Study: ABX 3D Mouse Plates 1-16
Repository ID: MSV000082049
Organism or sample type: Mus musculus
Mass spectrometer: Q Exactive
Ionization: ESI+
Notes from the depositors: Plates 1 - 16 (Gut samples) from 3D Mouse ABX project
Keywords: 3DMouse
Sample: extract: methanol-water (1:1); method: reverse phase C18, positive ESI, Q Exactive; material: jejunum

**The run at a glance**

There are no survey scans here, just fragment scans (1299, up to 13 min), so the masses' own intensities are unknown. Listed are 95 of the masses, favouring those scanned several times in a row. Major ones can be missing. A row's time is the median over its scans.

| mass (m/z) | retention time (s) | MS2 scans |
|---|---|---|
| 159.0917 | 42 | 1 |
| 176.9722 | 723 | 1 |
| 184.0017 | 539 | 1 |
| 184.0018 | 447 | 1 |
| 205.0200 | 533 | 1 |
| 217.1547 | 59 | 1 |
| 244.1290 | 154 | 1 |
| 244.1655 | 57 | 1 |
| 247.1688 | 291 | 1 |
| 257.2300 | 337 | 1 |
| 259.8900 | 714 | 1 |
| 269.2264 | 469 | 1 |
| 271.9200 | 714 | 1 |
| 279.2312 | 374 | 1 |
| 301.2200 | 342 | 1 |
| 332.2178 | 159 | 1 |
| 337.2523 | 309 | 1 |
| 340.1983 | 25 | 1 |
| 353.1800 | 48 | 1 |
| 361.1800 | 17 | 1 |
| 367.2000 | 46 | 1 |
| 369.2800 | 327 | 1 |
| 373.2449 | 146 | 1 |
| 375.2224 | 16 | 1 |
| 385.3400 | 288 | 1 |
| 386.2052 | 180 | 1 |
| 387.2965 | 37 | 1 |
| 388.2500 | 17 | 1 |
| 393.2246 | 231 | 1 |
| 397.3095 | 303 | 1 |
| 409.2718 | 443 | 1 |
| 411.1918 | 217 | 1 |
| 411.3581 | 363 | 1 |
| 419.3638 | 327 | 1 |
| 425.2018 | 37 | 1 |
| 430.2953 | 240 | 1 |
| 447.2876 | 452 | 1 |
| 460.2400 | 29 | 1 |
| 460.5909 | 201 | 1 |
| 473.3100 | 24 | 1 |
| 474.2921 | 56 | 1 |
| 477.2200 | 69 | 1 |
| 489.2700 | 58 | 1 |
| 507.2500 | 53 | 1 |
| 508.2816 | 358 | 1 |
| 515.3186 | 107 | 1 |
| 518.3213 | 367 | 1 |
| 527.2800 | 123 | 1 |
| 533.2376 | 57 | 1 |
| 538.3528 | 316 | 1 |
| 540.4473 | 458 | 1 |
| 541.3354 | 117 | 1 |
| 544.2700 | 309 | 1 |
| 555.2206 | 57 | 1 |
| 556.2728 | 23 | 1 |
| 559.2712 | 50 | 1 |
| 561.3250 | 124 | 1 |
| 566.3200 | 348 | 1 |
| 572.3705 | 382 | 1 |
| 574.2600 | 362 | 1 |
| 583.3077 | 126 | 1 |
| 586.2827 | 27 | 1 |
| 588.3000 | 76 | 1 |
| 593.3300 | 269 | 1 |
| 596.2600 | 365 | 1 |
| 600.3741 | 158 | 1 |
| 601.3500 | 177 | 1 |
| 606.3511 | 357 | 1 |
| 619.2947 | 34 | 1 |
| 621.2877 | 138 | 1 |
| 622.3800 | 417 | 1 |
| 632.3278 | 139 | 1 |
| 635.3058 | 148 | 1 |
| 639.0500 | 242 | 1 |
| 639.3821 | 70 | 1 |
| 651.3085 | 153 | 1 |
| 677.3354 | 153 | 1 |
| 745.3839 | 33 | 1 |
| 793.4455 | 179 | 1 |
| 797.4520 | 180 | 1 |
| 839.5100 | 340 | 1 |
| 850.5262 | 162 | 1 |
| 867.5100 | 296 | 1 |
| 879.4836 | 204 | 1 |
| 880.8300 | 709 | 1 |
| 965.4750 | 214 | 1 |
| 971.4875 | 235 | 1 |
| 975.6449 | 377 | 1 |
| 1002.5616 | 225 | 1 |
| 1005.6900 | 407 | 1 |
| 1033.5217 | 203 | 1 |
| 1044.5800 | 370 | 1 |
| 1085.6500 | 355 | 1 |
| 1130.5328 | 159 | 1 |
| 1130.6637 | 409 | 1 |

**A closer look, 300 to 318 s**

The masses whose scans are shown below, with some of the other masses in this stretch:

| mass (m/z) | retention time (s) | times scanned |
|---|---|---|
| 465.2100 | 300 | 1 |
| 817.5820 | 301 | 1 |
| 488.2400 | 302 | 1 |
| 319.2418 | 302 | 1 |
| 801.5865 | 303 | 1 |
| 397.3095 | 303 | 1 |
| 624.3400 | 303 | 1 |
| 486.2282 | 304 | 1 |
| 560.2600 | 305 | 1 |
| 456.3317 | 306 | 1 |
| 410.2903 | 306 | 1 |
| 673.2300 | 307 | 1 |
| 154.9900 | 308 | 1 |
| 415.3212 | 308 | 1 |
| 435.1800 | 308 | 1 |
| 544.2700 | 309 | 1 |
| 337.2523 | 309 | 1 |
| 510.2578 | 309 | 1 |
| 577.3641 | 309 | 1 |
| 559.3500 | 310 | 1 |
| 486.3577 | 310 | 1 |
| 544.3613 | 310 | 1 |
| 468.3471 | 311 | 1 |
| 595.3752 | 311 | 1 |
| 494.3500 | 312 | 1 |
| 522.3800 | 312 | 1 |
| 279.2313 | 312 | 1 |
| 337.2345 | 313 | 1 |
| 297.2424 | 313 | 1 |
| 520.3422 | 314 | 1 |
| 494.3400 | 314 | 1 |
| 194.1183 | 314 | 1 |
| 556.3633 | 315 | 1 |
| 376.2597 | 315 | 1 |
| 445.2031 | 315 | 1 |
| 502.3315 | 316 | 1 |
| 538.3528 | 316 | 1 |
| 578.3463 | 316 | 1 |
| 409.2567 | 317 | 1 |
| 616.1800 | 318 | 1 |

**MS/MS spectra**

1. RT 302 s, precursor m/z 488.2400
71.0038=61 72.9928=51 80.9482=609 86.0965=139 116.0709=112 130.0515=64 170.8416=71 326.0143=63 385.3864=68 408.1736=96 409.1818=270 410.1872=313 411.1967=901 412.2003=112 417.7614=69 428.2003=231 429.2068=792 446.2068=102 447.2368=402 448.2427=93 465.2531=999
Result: Small ions: 116.0709 C5H10NO2+, 86.0965 C5H12N+, 72.9928 C2HO3+.

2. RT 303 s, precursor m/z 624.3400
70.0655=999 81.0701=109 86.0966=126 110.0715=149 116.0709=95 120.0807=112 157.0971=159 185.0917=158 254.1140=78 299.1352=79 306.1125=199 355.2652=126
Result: Small ions: 120.0807 C8H10N+, 116.0709 C5H10NO2+, 110.0715 C5H8N3+, 86.0966 C5H12N+, 81.0701 C6H9+, 70.0655 C4H8N+.

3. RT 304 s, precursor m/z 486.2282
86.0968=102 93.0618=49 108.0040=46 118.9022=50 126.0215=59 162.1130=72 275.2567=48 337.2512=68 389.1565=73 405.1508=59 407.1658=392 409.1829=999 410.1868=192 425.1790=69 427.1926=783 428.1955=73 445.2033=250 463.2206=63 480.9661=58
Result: Small ions: 162.1130 C7H16NO3+, 86.0968 C5H12N+.

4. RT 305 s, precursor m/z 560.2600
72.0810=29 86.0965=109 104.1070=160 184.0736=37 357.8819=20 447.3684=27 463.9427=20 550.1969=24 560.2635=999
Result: Ranked ion formulas (unconfirmed): C28H38N3O9+, score 0.09. Small ions: 104.1070 C5H14NO+, 86.0965 C5H12N+, 72.0810 C4H10N+.

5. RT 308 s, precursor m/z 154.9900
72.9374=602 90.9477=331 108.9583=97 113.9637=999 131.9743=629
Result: Reads as inorganic or metal-containing ion.

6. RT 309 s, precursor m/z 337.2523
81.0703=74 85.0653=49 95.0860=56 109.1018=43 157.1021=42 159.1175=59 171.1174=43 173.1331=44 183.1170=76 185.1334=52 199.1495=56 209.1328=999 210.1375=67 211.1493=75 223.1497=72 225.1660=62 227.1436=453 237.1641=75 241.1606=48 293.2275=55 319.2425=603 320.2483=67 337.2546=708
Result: Best ion formula, uncertain: C24H33O+.
Peaks:
  337.2546 precursor
  319.2425 C24H31+
  293.2275 C22H29+
  237.1641 C18H21+
  227.1436 C16H19O+
  211.1493 C16H19+
  209.1328 C16H17+
  185.1334 C14H17+
  183.1170 C14H15+
  173.1331 C13H17+
  171.1174 C13H15+
  159.1175 C12H15+
  157.1021 C12H13+
  109.1018 C8H13+
  95.0860 C7H11+
  85.0653 C5H9O+
  81.0703 C6H9+

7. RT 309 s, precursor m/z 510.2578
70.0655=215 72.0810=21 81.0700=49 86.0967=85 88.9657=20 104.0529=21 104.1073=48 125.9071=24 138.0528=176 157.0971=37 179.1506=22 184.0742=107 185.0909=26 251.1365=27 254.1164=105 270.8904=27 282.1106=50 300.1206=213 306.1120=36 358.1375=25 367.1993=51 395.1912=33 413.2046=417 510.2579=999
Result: C26H37N3NaO6+; most likely C26H37N3O6 as [M+Na]+. No structure assigned.
Peaks:
  510.2579 precursor
  413.2046 C21H30N2NaO5+
  367.1993 C20H28N2NaO3+
  358.1375 C16H21N3NaO5+
  282.1106 C15H17NNaO3+
  254.1164 C14H17NNaO2+
  251.1365 C11H20N2NaO3+
  157.0971 C7H13N2O2+
  138.0528 C5H9NNaO2+
  104.1073 C5H14NO+
  86.0967 C5H12N+
  81.0700 C6H9+
  72.0810 C4H10N+
  70.0655 C4H8N+

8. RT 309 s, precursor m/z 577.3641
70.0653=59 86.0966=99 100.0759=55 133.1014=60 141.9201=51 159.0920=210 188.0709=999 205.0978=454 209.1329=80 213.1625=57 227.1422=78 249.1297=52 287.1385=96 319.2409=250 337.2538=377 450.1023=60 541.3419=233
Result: The ion is C35H49N2O5+.
Peaks:
  541.3419 C35H45N2O3+
  337.2538 C24H33O+
  319.2409 C24H31+
  287.1385 C16H19N2O3+
  227.1422 C16H19O+
  209.1329 C16H17+
  205.0978 C11H13N2O2+
  188.0709 C11H10NO2+
  159.0920 C10H11N2+
  133.1014 C10H13+
  100.0759 C5H10NO+
  86.0966 C5H12N+
  70.0653 C4H8N+

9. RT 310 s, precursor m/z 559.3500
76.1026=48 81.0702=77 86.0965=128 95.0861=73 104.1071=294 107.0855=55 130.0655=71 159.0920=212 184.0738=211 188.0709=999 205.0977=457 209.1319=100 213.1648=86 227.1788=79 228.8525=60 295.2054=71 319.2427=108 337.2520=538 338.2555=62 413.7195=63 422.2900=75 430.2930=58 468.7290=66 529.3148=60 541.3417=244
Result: [M+H-2H2O]+ of C35H50N2O6, probably Trp-CA, CC(CCC(=O)NC(Cc1c[nH]c2ccccc12)C(=O)O)C1CCC2C3C(O)CC4CC(O)CCC4(C)C3CC(O)C12C.
Structure candidates for C35H50N2O6 [M+H-2H2O]+, most likely first:
  Trp-CA, CC(CCC(=O)NC(Cc1c[nH]c2ccccc12)C(=O)O)C1CCC2C3C(O)CC4CC(O)CCC4(C)C3CC(O)C12C: 0.81
  none of these: 0.19
Peaks:
  541.3417 C35H45N2O3+
  337.2520 C24H33O+
  319.2427 C24H31+
  295.2054 C21H27O+
  227.1788 C17H23+
  213.1648 C16H21+
  209.1319 C16H17+
  205.0977 C11H13N2O2+
  188.0709 C11H10NO2+
  159.0920 C10H11N2+ tryptophan immonium
  130.0655 C9H8N+ indolylmethyl (quinolinium)
  107.0855 C8H11+
  104.1071 C5H14NO+
  95.0861 C7H11+
  86.0965 C5H12N+
  81.0702 C6H9+

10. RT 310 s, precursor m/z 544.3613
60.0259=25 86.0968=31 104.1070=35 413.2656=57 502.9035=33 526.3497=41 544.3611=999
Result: Best ion formula, uncertain: C30H51NNaO6+. Likely class: Steroids and steroid derivatives.
Structure candidates for C30H51NO6 [M+Na]+, most likely first:
  Leucocholic acid, CC(C)CC(NC(=O)CCC(C)C1CCC2C3C(O)CC4CC(O)CCC4(C)C3CC(O)C12C)C(=O)O: 0.16
  Ile-CA, CCC(C)C(NC(=O)CCC(C)C1CCC2C3C(O)CC4CC(O)CCC4(C)C3CC(O)C12C)C(=O)O: 0.13
  none of these: 0.71
Peaks:
  544.3611 precursor
  526.3497 C30H49NNaO5+
  413.2656 C24H38NaO4+
  104.1070 C5H14NO+
  86.0968 C5H12N+

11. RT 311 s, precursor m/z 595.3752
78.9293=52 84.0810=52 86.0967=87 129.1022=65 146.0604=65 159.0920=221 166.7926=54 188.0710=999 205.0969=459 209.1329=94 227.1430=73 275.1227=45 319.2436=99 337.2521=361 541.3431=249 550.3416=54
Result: [M+H]+ of C35H50N2O6: Trp-CA, CC(CCC(=O)NC(Cc1c[nH]c2ccccc12)C(=O)O)C1CCC2C3C(O)CC4CC(O)CCC4(C)C3CC(O)C12C, or an isomer much like it.
Structure candidates for C35H50N2O6 [M+H]+, most likely first:
  Trp-CA, CC(CCC(=O)NC(Cc1c[nH]c2ccccc12)C(=O)O)C1CCC2C3C(O)CC4CC(O)CCC4(C)C3CC(O)C12C: 0.27
  none of these: 0.73
Peaks:
  541.3431 C35H45N2O3+
  337.2521 C24H33O+
  319.2436 C24H31+
  227.1430 C16H19O+
  209.1329 C16H17+
  205.0969 C11H13N2O2+
  188.0710 C11H10NO2+
  159.0920 C10H11N2+
  146.0604 C9H8NO+
  86.0967 C5H12N+
  84.0810 C5H10N+

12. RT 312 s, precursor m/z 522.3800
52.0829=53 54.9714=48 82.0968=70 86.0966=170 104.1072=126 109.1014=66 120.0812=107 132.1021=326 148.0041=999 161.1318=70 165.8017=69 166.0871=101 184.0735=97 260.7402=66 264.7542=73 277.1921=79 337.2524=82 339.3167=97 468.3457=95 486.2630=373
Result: Likely Leucocholic acid, CC(C)CC(NC(=O)CCC(C)C1CCC2C3C(O)CC4CC(O)CCC4(C)C3CC(O)C12C)C(=O)O or a close isomer (C30H51NO6, [M+H]+). This scan alone may not settle the call.
Structure candidates for C30H51NO6 [M+H]+, most likely first:
  Leucocholic acid, CC(C)CC(NC(=O)CCC(C)C1CCC2C3C(O)CC4CC(O)CCC4(C)C3CC(O)C12C)C(=O)O: 0.07
  Ile-CA, CCC(C)C(NC(=O)CCC(C)C1CCC2C3C(O)CC4CC(O)CCC4(C)C3CC(O)C12C)C(=O)O: 0.05
  CC(CCC(=O)NCCCCCC(=O)O)C1CCC2C3C(O)CC4CC(O)CCC4(C)C3CC(O)C12C: 0.05
  CCC(C)C(NC(=O)CCC(C)C1CCC2C3CC(O)C4CC(O)CCC4(C)C3CC(O)C12C)C(=O)O: 0.03
  COC(=O)C(NC(=O)CCC(C)C1CCC2C3C(O)CC4CC(O)CCC4(C)C3CC(O)C12C)C(C)C: 0.03
  none of these: 0.77
Peaks:
  166.0871 C9H12NO2+
  161.1318 C12H17+
  132.1021 C6H14NO2+
  120.0812 C8H10N+
  109.1014 C8H13+
  104.1072 C5H14NO+
  86.0966 C5H12N+

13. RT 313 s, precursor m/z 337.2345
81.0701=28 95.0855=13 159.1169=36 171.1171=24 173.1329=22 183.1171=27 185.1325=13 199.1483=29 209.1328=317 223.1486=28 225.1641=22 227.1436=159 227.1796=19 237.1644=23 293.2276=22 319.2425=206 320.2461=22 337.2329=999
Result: Small ions: 81.0701 C6H9+.

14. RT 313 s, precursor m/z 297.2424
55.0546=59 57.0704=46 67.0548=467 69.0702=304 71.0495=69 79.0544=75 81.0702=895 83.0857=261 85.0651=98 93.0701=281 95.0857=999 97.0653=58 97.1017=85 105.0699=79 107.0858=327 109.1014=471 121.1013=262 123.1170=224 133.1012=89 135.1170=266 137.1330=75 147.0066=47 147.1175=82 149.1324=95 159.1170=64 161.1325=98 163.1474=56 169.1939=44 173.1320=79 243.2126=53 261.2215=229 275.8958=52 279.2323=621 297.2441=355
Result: Tentatively the lipid FA 18:1;O2 (C18H34O4, [M+H-H2O]+).
Peaks:
  297.2441 precursor
  279.2323 C18H31O2+
  261.2215 C18H29O+
  163.1474 C12H19+
  161.1325 C12H17+
  159.1170 C12H15+
  149.1324 C11H17+
  147.1175 C11H15+
  137.1330 C10H17+
  135.1170 C10H15+
  133.1012 C10H13+
  123.1170 C9H15+
  121.1013 C9H13+
  109.1014 C8H13+
  107.0858 C8H11+
  105.0699 C8H9+
  97.1017 C7H13+
  97.0653 C6H9O+
  95.0857 C7H11+
  93.0701 C7H9+
  85.0651 C5H9O+
  83.0857 C6H11+
  81.0702 C6H9+
  79.0544 C6H7+
  71.0495 C4H7O+
  69.0702 C5H9+
  67.0548 C5H7+
  57.0704 C4H9+
  55.0546 C4H7+

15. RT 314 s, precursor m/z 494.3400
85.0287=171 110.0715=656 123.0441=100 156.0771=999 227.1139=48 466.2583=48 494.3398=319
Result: Small ions: 156.0771 C6H10N3O2+, 123.0441 C7H7O2+, 110.0715 C5H8N3+, 85.0287 C4H5O2+.

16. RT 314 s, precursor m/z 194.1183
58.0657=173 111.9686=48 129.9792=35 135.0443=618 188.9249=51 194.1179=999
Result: Tentatively (4-carboxyphenyl)methyl-trimethylazanium, C[N+](C)(C)Cc1ccc(C(=O)O)cc1 (C11H16NO2, [M]+).
Structure candidates for C11H16NO2 [M]+, most likely first:
  (4-carboxyphenyl)methyl-trimethylazanium, C[N+](C)(C)Cc1ccc(C(=O)O)cc1: 0.57
  (3-carboxyphenyl)methyl-trimethylazanium, C[N+](C)(C)Cc1cccc(C(=O)O)c1: 0.06
  none of these: 0.37
Peaks:
  194.1179 precursor
  135.0443 C8H7O2+
  58.0657 C3H8N+

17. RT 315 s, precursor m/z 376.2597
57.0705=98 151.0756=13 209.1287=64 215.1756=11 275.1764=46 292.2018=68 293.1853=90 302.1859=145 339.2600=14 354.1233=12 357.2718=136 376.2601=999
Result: [M+H]+ of C21H33N3O3, probably CC(C)(C)C(=O)Nc1cc(NC(=O)C(C)(C)C)cc(NC(=O)C(C)(C)C)c1.
Structure candidates for C21H33N3O3 [M+H]+, most likely first:
  CC(C)(C)C(=O)Nc1cc(NC(=O)C(C)(C)C)cc(NC(=O)C(C)(C)C)c1: 0.73
  none of these: 0.27
Peaks:
  376.2601 precursor
  302.1859 C17H24N3O2+
  293.1853 C16H25N2O3+
  292.2018 C16H26N3O2+
  275.1764 C16H23N2O2+
  215.1756 C11H23N2O2+
  209.1287 C11H17N2O2+
  151.0756 C9H11O2+
  57.0705 C4H9+

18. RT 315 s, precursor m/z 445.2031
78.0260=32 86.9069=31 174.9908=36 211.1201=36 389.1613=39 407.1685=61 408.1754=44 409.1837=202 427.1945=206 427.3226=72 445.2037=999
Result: Best ion formula, uncertain: C28H30ClN2O+. This scan alone may not settle the call.

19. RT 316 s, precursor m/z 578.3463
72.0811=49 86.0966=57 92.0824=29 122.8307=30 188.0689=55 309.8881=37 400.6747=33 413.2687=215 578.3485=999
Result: Likely Phe-CA, CC(CCC(=O)NC(Cc1ccccc1)C(=O)O)C1CCC2C3C(O)CC4CC(O)CCC4(C)C3CC(O)C12C or a close isomer (C33H49NO6, [M+Na]+). This scan alone may not settle the call.
Peaks:
  578.3485 precursor
  188.0689 C9H11NNaO2+
  86.0966 C5H12N+
  72.0811 C4H10N+

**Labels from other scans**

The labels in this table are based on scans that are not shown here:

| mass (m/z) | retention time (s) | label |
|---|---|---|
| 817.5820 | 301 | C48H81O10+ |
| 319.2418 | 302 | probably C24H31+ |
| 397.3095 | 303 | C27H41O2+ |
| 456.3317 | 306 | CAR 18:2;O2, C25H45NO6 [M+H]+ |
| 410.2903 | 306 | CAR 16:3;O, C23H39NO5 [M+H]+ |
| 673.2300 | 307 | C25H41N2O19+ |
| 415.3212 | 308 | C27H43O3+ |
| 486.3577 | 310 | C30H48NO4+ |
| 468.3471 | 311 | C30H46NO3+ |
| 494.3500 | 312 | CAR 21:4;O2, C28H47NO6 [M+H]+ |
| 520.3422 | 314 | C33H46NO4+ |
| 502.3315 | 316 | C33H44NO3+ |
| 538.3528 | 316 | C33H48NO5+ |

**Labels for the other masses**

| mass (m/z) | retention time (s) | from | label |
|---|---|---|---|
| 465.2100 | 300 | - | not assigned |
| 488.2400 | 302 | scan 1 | not assigned |
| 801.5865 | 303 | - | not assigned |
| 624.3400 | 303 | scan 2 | not assigned |
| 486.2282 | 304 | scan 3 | not assigned |
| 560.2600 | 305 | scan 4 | not assigned |
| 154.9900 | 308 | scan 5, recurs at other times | probably an inorganic or metal-containing ion (perhaps background, or a peak's tail) |
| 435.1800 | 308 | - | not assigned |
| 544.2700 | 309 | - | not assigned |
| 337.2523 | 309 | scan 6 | tentatively C24H33O+ |
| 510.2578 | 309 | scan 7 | probably C26H37N3O6 [M+Na]+ |
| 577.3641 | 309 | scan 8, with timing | probably [M+H-H2O]+ of the molecule that gives 595.3752 (Trp-CA or an isomer) |
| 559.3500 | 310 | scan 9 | likely Trp-CA, C35H50N2O6 [M+H-2H2O]+ |
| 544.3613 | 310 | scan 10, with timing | probably [M+Na]+ of the molecule that gives 522.3800 (likely Leucocholic acid or an isomer) |
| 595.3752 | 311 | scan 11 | Trp-CA or an isomer, C35H50N2O6 [M+H]+ |
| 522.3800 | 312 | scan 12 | likely Leucocholic acid or an isomer, C30H51NO6 [M+H]+ |
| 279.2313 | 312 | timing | probably [M+H-2H2O]+ of the molecule that gives 297.2424 (tentatively FA 18:1;O2) |
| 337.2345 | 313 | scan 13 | not assigned |
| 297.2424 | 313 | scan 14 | tentatively FA 18:1;O2, C18H34O4 [M+H-H2O]+ |
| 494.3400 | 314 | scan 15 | not assigned |
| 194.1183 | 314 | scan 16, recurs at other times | tentatively (4-carboxyphenyl)methyl-trimethylazanium, C11H16NO2 [M]+, usually a lab contaminant (perhaps background, or a peak's tail) |
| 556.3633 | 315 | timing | probably [M+H]+ of the molecule that gives 578.3463 (likely Phe-CA or an isomer) |
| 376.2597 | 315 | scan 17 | likely CC(C)(C)C(=O)Nc1cc(NC(=O)C(C)(C)C)cc(NC(=O)C(C)(C)C)c1, C21H33N3O3 [M+H]+, usually a lab contaminant |
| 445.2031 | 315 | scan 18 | tentatively C28H30ClN2O+ |
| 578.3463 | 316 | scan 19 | likely Phe-CA or an isomer, C33H49NO6 [M+Na]+ |
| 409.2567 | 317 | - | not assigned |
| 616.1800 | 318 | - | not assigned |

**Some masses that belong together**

- At 311 s, 2 masses probably come from one molecule, Trp-CA or an isomer (C35H50N2O6): 595.3752 [M+H]+ and 577.3641 [M+H-H2O]+.
- At 312 s, 2 masses probably come from one molecule, likely Leucocholic acid or an isomer (C30H51NO6): 522.3800 [M+H]+ and 544.3613 [M+Na]+.
- At 313 s, 2 masses probably come from one molecule, tentatively FA 18:1;O2 (C18H34O4): 297.2424 [M+H-H2O]+ and 279.2313 [M+H-2H2O]+.
- At 316 s, 2 masses probably come from one molecule, likely Phe-CA or an isomer (C33H49NO6): 578.3463 [M+Na]+ and 556.3633 [M+H]+.